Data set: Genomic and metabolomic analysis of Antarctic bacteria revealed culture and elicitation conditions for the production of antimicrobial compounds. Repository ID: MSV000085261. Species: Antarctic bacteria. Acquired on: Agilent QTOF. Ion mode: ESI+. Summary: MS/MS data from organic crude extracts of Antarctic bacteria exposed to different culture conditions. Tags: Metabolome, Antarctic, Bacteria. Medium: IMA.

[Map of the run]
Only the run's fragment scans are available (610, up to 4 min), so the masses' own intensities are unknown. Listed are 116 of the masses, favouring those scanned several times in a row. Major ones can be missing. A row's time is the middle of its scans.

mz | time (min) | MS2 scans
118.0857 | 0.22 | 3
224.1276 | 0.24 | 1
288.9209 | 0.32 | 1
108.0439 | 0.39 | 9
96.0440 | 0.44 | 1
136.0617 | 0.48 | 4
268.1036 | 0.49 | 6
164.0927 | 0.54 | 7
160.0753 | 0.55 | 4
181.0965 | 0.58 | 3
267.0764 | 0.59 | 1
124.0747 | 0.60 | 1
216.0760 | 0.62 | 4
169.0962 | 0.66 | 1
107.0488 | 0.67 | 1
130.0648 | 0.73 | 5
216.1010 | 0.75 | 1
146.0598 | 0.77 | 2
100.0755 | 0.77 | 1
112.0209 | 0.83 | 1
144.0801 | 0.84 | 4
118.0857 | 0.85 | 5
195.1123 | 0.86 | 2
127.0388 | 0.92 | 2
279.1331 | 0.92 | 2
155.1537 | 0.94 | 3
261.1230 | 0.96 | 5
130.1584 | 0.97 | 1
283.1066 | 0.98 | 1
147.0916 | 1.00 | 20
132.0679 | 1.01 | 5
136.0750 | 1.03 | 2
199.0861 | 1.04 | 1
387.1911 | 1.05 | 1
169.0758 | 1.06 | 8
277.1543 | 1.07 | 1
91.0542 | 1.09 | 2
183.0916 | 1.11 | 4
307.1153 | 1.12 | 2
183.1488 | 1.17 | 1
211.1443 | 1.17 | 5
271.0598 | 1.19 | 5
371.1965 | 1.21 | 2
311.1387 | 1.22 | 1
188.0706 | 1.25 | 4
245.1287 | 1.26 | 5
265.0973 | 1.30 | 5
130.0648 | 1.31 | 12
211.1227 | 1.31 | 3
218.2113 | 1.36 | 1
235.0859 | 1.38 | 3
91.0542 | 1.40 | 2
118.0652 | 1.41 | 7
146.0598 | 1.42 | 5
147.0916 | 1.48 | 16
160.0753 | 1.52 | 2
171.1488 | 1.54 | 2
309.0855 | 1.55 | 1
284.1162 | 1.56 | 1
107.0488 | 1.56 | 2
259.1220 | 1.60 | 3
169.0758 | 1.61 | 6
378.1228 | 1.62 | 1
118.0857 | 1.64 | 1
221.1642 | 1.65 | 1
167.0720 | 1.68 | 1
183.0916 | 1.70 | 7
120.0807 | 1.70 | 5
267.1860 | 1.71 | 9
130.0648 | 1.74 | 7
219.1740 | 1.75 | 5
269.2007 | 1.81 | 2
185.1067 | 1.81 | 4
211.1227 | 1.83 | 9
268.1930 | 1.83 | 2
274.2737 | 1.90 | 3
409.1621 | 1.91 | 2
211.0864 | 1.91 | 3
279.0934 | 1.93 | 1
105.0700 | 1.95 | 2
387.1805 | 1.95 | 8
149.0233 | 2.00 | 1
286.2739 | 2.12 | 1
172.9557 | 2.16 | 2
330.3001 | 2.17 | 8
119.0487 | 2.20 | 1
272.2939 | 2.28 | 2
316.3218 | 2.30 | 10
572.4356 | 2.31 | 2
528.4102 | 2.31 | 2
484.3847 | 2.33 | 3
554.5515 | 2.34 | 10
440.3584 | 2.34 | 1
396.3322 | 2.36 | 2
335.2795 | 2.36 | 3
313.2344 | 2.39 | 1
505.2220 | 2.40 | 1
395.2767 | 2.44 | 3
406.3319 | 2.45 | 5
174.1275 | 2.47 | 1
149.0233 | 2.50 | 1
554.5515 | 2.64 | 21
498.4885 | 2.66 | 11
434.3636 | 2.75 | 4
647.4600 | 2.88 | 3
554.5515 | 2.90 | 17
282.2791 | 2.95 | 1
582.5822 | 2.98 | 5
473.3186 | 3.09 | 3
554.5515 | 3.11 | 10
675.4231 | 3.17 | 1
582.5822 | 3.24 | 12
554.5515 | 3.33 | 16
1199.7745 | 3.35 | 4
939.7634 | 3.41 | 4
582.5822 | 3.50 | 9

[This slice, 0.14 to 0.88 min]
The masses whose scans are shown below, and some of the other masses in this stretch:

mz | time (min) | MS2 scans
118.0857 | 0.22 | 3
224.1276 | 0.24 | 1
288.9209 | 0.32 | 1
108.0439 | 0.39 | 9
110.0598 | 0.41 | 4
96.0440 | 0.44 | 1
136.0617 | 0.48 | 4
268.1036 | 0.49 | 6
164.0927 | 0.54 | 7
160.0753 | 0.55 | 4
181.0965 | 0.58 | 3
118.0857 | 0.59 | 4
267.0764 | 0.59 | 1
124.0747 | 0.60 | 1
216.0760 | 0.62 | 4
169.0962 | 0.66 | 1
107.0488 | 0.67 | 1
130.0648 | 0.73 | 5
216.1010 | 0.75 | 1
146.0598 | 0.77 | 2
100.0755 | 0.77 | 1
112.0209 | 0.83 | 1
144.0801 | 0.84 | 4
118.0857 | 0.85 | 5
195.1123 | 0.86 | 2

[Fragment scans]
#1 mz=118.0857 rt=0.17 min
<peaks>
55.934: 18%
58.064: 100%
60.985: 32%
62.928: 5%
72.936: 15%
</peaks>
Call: Composition C5H12NO2+; not identified further. Confidence 0.97. Likely class: Carboxylic acids and derivatives.
Annotated peaks: 58.064: C3H8N+ (C2H4O2 lost)

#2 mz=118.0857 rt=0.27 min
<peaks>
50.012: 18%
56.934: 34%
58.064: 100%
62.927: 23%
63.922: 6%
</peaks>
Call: Composition C5H12NO2+; not identified further. Confidence 0.99.
Annotated peaks: 58.064: C3H8N+ (C2H4O2 lost)

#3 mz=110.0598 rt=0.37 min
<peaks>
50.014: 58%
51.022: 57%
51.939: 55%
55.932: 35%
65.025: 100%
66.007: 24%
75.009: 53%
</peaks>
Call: Likely formula C6H7NO ([M+H]+, ion C6H8NO+). Confidence 0.95.
Annotated peaks: 51.022: C4H3+ (C2H5NO lost)
Chance of each structure for C6H7NO [M+H]+: N-Phenylhydroxylamine, ONc1ccccc1, p=44% | 3-pyridinemethanol, OCc1cccnc1, p=10% | something else, p=46%

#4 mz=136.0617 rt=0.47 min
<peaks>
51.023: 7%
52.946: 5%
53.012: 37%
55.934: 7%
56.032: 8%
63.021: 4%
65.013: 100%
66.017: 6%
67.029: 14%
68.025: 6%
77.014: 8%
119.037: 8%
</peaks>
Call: Composition C5H6N5+; not identified further. Possibly formed in the source. Confidence 1.00.
Annotated peaks: 53.012: C2HN2+ (C3H5N3 lost) | 65.013: C3HN2+ (C2H5N3 lost) | 67.029: C3H3N2+ (C2H3N3 lost) | 77.014: C4HN2+ (CH5N3 lost)

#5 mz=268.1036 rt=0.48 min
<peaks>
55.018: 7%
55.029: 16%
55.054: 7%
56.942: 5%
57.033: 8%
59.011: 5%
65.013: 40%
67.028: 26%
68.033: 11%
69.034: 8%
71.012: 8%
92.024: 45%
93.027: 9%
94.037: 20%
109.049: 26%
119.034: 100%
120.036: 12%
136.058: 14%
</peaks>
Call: Level 3: C10H13N5O4 | [M+H]+ | Adenosine or isomer | Nc1ncnc2c1ncn2C1OC(CO)C(O)C1O. Belongs to Nucleosides, nucleotides, and analogues / Purine nucleosides.
Annotated peaks: 55.029: C2H3N2+ | 65.013: C3HN2+ | 67.028: C3H3N2+ | 71.012: C3H3O2+ (C7H11N5O2 lost) | 92.024: C4H2N3+ (C6H12N2O4 lost)

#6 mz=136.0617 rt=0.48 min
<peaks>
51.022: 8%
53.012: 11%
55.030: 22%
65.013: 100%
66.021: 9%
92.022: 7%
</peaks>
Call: Composition C5H6N5+; not identified further. Confidence 1.00. Likely class: Imidazopyrimidines. Possibly formed in the source.
Annotated peaks: 53.012: C2HN2+ (C3H5N3 lost) | 55.030: C2H3N2+ (C3H3N3 lost) | 65.013: C3HN2+ (C2H5N3 lost)

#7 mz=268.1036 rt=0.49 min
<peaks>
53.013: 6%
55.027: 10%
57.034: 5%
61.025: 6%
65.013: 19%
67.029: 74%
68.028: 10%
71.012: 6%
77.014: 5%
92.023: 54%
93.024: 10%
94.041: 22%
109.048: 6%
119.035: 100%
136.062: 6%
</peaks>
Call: Tentative: Adenosine (C10H13N5O4, [M+H]+), Nc1ncnc2c1ncn2C1OC(CO)C(O)C1O, or a close isomer. Belongs to Purine nucleosides.
Annotated peaks: 65.013: C3HN2+ | 67.029: C3H3N2+ | 71.012: C3H3O2+ (C7H11N5O2 lost) | 92.023: C4H2N3+ (C6H12N2O4 lost)

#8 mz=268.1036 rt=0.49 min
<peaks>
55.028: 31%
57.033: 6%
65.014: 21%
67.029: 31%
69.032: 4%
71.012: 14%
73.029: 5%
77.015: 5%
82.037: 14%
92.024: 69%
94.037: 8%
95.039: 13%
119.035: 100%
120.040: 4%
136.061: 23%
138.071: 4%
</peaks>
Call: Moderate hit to Adenosine, Nc1ncnc2c1ncn2C1OC(CO)C(O)C1O; C10H13N5O4 as [M+H]+. The formula is firmer than the structure. Class: Nucleosides, nucleotides, and analogues / Purine nucleosides.
Annotated peaks: 55.028: C2H3N2+ | 65.014: C3HN2+ | 67.029: C3H3N2+ | 71.012: C3H3O2+ (C7H11N5O2 lost) | 92.024: C4H2N3+ (C6H12N2O4 lost)

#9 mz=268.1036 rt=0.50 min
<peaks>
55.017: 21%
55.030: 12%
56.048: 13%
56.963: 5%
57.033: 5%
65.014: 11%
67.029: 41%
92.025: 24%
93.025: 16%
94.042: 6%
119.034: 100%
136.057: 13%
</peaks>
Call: C10H13N5O4, [M+H]+: Adenosine or an isomer (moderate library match). Nc1ncnc2c1ncn2C1OC(CO)C(O)C1O. Belongs to Nucleosides, nucleotides, and analogues > Purine nucleosides.
Annotated peaks: 55.017: C3H3O+ | 57.033: C3H5O+ | 92.025: C4H2N3+ (C6H12N2O4 lost)

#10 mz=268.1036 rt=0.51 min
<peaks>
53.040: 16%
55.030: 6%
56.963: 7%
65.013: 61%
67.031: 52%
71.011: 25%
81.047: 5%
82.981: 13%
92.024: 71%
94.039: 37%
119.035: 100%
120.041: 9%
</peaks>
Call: C10H13N5O4, [M+H]+: Adenosine or an isomer (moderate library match). Nc1ncnc2c1ncn2C1OC(CO)C(O)C1O. Belongs to Nucleosides, nucleotides, and analogues > Purine nucleosides.
Annotated peaks: 55.030: C2H3N2+ | 65.013: C3HN2+ | 92.024: C4H2N3+ (C6H12N2O4 lost) | 119.035: C5H3N4+ (C5H11NO4 lost)

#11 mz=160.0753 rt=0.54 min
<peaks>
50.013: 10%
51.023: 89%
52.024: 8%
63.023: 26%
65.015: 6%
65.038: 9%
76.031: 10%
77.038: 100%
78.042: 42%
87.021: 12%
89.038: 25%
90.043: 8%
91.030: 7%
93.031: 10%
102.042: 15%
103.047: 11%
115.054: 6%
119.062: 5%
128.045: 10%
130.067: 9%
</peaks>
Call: Composition C10H10NO+; not identified further. Confidence 1.00.
Annotated peaks: 51.023: C4H3+ (C6H7NO lost) | 63.023: C5H3+ (C5H7NO lost) | 65.038: C5H5+ (C5H5NO lost) | 77.038: C6H5+ (C4H5NO lost) | 89.038: C7H5+ (C3H5NO lost) | 115.054: C9H7+ (CH3NO lost)

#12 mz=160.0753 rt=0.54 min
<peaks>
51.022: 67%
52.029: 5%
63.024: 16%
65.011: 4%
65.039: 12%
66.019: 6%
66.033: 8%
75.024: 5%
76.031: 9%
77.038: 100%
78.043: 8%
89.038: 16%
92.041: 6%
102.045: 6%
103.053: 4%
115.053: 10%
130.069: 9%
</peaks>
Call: Composition C10H10NO+; not identified further. Confidence 1.00.
Annotated peaks: 51.022: C4H3+ (C6H7NO lost) | 63.024: C5H3+ (C5H7NO lost) | 65.039: C5H5+ (C5H5NO lost) | 66.033: C4H4N+ (C6H6O lost) | 77.038: C6H5+ (C4H5NO lost) | 89.038: C7H5+ (C3H5NO lost) | 103.053: C8H7+ (C2H3NO lost) | 115.053: C9H7+ (CH3NO lost)

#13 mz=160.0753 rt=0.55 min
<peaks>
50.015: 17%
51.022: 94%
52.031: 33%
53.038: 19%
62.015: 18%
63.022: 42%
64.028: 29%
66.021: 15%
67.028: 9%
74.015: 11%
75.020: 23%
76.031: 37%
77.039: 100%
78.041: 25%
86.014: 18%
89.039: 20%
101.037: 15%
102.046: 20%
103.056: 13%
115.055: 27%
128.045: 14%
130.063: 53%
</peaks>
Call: Likely formula C10H9NO ([M+H]+, ion C10H10NO+). Confidence 0.94.
Annotated peaks: 51.022: C4H3+ (C6H7NO lost) | 53.038: C4H5+ (C6H5NO lost) | 63.022: C5H3+ (C5H7NO lost) | 77.039: C6H5+ (C4H5NO lost) | 89.039: C7H5+ (C3H5NO lost) | 101.037: C8H5+ (C2H5NO lost) | 115.055: C9H7+ (CH3NO lost) | 130.063: C9H8N+ (CH2O lost)

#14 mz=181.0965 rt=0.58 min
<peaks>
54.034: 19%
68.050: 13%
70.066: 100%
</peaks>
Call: Composition C9H13N2O2+; not identified further. Confidence 0.98.
Annotated peaks: 54.034: C3H4N+ (C6H9NO2 lost) | 68.050: C4H6N+ (C5H7NO2 lost) | 70.066: C4H8N+ (C5H5NO2 lost)

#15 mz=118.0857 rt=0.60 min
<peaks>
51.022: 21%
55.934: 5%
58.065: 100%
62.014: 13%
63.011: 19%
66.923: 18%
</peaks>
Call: Composition C5H12NO2+; not identified further. Confidence 0.91.
Annotated peaks: 51.022: C4H3+ | 58.065: C3H8N+ (C2H4O2 lost)

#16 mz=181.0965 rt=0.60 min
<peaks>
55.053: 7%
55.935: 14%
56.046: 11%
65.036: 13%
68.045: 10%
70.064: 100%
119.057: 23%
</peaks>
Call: Composition C9H13N2O2+; not identified further. Confidence 0.99.
Annotated peaks: 55.053: C4H7+ (C5H6N2O2 lost) | 70.064: C4H8N+ (C5H5NO2 lost)

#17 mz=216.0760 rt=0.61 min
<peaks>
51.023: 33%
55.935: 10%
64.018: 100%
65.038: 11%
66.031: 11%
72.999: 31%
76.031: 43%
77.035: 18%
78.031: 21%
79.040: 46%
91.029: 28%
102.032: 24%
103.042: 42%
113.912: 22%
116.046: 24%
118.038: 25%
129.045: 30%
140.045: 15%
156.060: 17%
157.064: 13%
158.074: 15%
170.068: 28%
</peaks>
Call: Likely formula C11H9N3O2 ([M+H]+, ion C11H10N3O2+). Confidence 0.73.
Annotated peaks: 51.023: C4H3+ (C7H7N3O2 lost) | 64.018: C4H2N+ (C7H8N2O2 lost) | 65.038: C5H5+ (C6H5N3O2 lost) | 91.029: C5H3N2+ (C6H7NO2 lost) | 102.032: C7H4N+ (C4H6N2O2 lost) | 116.046: C3H6N3O2+ (C8H4 lost) | 118.038: C6H4N3+ (C5H6O2 lost) | 129.045: C8H5N2+ (C3H5NO2 lost) | 140.045: C5H6N3O2+ (C6H4 lost)

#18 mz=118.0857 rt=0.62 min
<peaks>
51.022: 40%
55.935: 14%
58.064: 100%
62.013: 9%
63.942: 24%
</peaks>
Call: Composition C5H12NO2+; not identified further. Confidence 0.99.
Annotated peaks: 51.022: C4H3+ | 58.064: C3H8N+ (C2H4O2 lost)

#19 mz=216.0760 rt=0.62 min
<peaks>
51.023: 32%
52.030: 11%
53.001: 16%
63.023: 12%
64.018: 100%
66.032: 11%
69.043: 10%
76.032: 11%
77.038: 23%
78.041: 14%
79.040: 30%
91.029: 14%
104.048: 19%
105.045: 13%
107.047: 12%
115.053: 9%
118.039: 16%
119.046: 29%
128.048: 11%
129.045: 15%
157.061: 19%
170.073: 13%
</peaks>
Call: Likely formula C11H9N3O2 ([M+H]+, ion C11H10N3O2+). Confidence 0.87.
Annotated peaks: 51.023: C4H3+ (C7H7N3O2 lost) | 53.001: C3HO+ (C8H9N3O lost) | 63.023: C5H3+ (C6H7N3O2 lost) | 64.018: C4H2N+ (C7H8N2O2 lost) | 66.032: C4H4N+ (C7H6N2O2 lost) | 69.043: C3H5N2+ (C8H5NO2 lost) | 77.038: C6H5+ (C5H5N3O2 lost) | 91.029: C5H3N2+ (C6H7NO2 lost) | 104.048: C7H6N+ (C4H4N2O2 lost) | 105.045: C6H5N2+ (C5H5NO2 lost) | 115.053: C9H7+ (C2H3N3O2 lost) | 118.039: C6H4N3+ (C5H6O2 lost) | 128.048: C9H6N+ (C2H4N2O2 lost) | 129.045: C8H5N2+ (C3H5NO2 lost)

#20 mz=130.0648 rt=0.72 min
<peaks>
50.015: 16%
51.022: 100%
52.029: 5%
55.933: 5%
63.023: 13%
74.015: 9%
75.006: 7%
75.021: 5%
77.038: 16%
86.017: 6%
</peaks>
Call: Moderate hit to Quinoline, c1ccc2ccccc2n1; C9H7N as [M+H]+. The formula is firmer than the structure. Compound class: Quinolines and derivatives.
Annotated peaks: 51.022: C4H3+ (C5H5N lost) | 63.023: C5H3+ (C4H5N lost) | 77.038: C6H5+ (C3H3N lost)

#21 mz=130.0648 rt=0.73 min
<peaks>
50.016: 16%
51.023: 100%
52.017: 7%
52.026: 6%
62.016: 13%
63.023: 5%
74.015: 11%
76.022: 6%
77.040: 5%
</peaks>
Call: C9H7N, [M+H]+: Quinoline or an isomer (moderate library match). c1ccc2ncccc2c1. Belongs to Organoheterocyclic compounds > Quinolines and derivatives.
Annotated peaks: 51.023: C4H3+ (C5H5N lost) | 63.023: C5H3+ (C4H5N lost) | 77.040: C6H5+ (C3H3N lost)

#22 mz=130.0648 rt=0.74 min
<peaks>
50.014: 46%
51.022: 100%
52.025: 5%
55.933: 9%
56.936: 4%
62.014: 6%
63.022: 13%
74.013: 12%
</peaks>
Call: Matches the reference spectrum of Quinoline. Formula C9H7N, ion [M+H]+, structure c1ccc2ncccc2c1. (Organoheterocyclic compounds / Quinolines and derivatives).
Annotated peaks: 51.022: C4H3+ (C5H5N lost) | 63.022: C5H3+ (C4H5N lost)

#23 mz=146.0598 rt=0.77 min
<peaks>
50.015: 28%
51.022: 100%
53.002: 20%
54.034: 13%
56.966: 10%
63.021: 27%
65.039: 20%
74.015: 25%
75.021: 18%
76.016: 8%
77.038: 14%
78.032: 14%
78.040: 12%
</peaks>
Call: Composition C9H8NO+; not identified further. Confidence 1.00.
Annotated peaks: 51.022: C4H3+ (C5H5NO lost) | 53.002: C3HO+ (C6H7N lost) | 54.034: C3H4N+ (C6H4O lost) | 63.021: C5H3+ (C4H5NO lost) | 65.039: C5H5+ (C4H3NO lost) | 77.038: C6H5+ (C3H3NO lost)

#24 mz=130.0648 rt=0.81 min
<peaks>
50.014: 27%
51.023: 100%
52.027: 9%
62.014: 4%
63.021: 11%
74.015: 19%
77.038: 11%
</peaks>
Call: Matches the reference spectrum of Quinoline. Formula C9H7N, ion [M+H]+, structure c1ccc2ncccc2c1. Compound class: Organoheterocyclic compounds > Quinolines and derivatives.
Annotated peaks: 51.023: C4H3+ (C5H5N lost) | 63.021: C5H3+ (C4H5N lost) | 77.038: C6H5+ phenyl

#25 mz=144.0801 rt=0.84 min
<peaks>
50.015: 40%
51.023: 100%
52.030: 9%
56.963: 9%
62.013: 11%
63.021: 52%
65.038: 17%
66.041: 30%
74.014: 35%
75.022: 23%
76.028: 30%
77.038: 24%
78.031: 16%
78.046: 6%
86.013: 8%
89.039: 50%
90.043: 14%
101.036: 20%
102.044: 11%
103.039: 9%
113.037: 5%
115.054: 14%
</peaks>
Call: Composition C10H10N+; not identified further. Confidence 1.00. Likely class: Quinolines and derivatives.
Annotated peaks: 51.023: C4H3+ (C6H7N lost) | 63.021: C5H3+ (C5H7N lost) | 65.038: C5H5+ (C5H5N lost) | 77.038: C6H5+ (C4H5N lost) | 89.039: C7H5+ (C3H5N lost) | 113.037: C9H5+ (CH5N lost) | 115.054: C9H7+ (CH3N lost)

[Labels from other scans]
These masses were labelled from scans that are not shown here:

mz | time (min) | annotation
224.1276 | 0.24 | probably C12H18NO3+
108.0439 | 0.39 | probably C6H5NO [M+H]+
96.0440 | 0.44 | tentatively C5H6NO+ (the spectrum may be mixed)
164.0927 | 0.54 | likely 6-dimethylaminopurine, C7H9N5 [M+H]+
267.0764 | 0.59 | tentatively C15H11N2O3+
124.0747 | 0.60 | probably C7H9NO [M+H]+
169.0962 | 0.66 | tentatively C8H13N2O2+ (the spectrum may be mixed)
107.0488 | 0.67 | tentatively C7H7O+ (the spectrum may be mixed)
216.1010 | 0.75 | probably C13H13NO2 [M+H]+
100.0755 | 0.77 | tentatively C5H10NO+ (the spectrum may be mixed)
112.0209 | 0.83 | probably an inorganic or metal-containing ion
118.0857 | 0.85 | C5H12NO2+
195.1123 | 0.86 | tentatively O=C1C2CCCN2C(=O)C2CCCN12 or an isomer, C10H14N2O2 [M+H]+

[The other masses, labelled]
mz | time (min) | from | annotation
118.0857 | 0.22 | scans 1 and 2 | C5H12NO2+
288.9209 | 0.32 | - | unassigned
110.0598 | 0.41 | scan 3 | probably C6H7NO [M+H]+
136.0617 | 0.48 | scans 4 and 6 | C5H6N5+
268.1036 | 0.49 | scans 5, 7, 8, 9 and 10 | tentatively Adenosine or an isomer, C10H13N5O4 [M+H]+
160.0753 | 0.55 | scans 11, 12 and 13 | probably C10H9NO [M+H]+
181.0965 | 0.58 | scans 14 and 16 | C9H13N2O2+
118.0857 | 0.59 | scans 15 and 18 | C5H12NO2+
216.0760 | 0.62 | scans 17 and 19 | probably C11H9N3O2 [M+H]+
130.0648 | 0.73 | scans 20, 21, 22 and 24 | putatively Quinoline, C9H7N [M+H]+
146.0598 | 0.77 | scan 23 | C9H8NO+
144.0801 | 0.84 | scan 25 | C10H10N+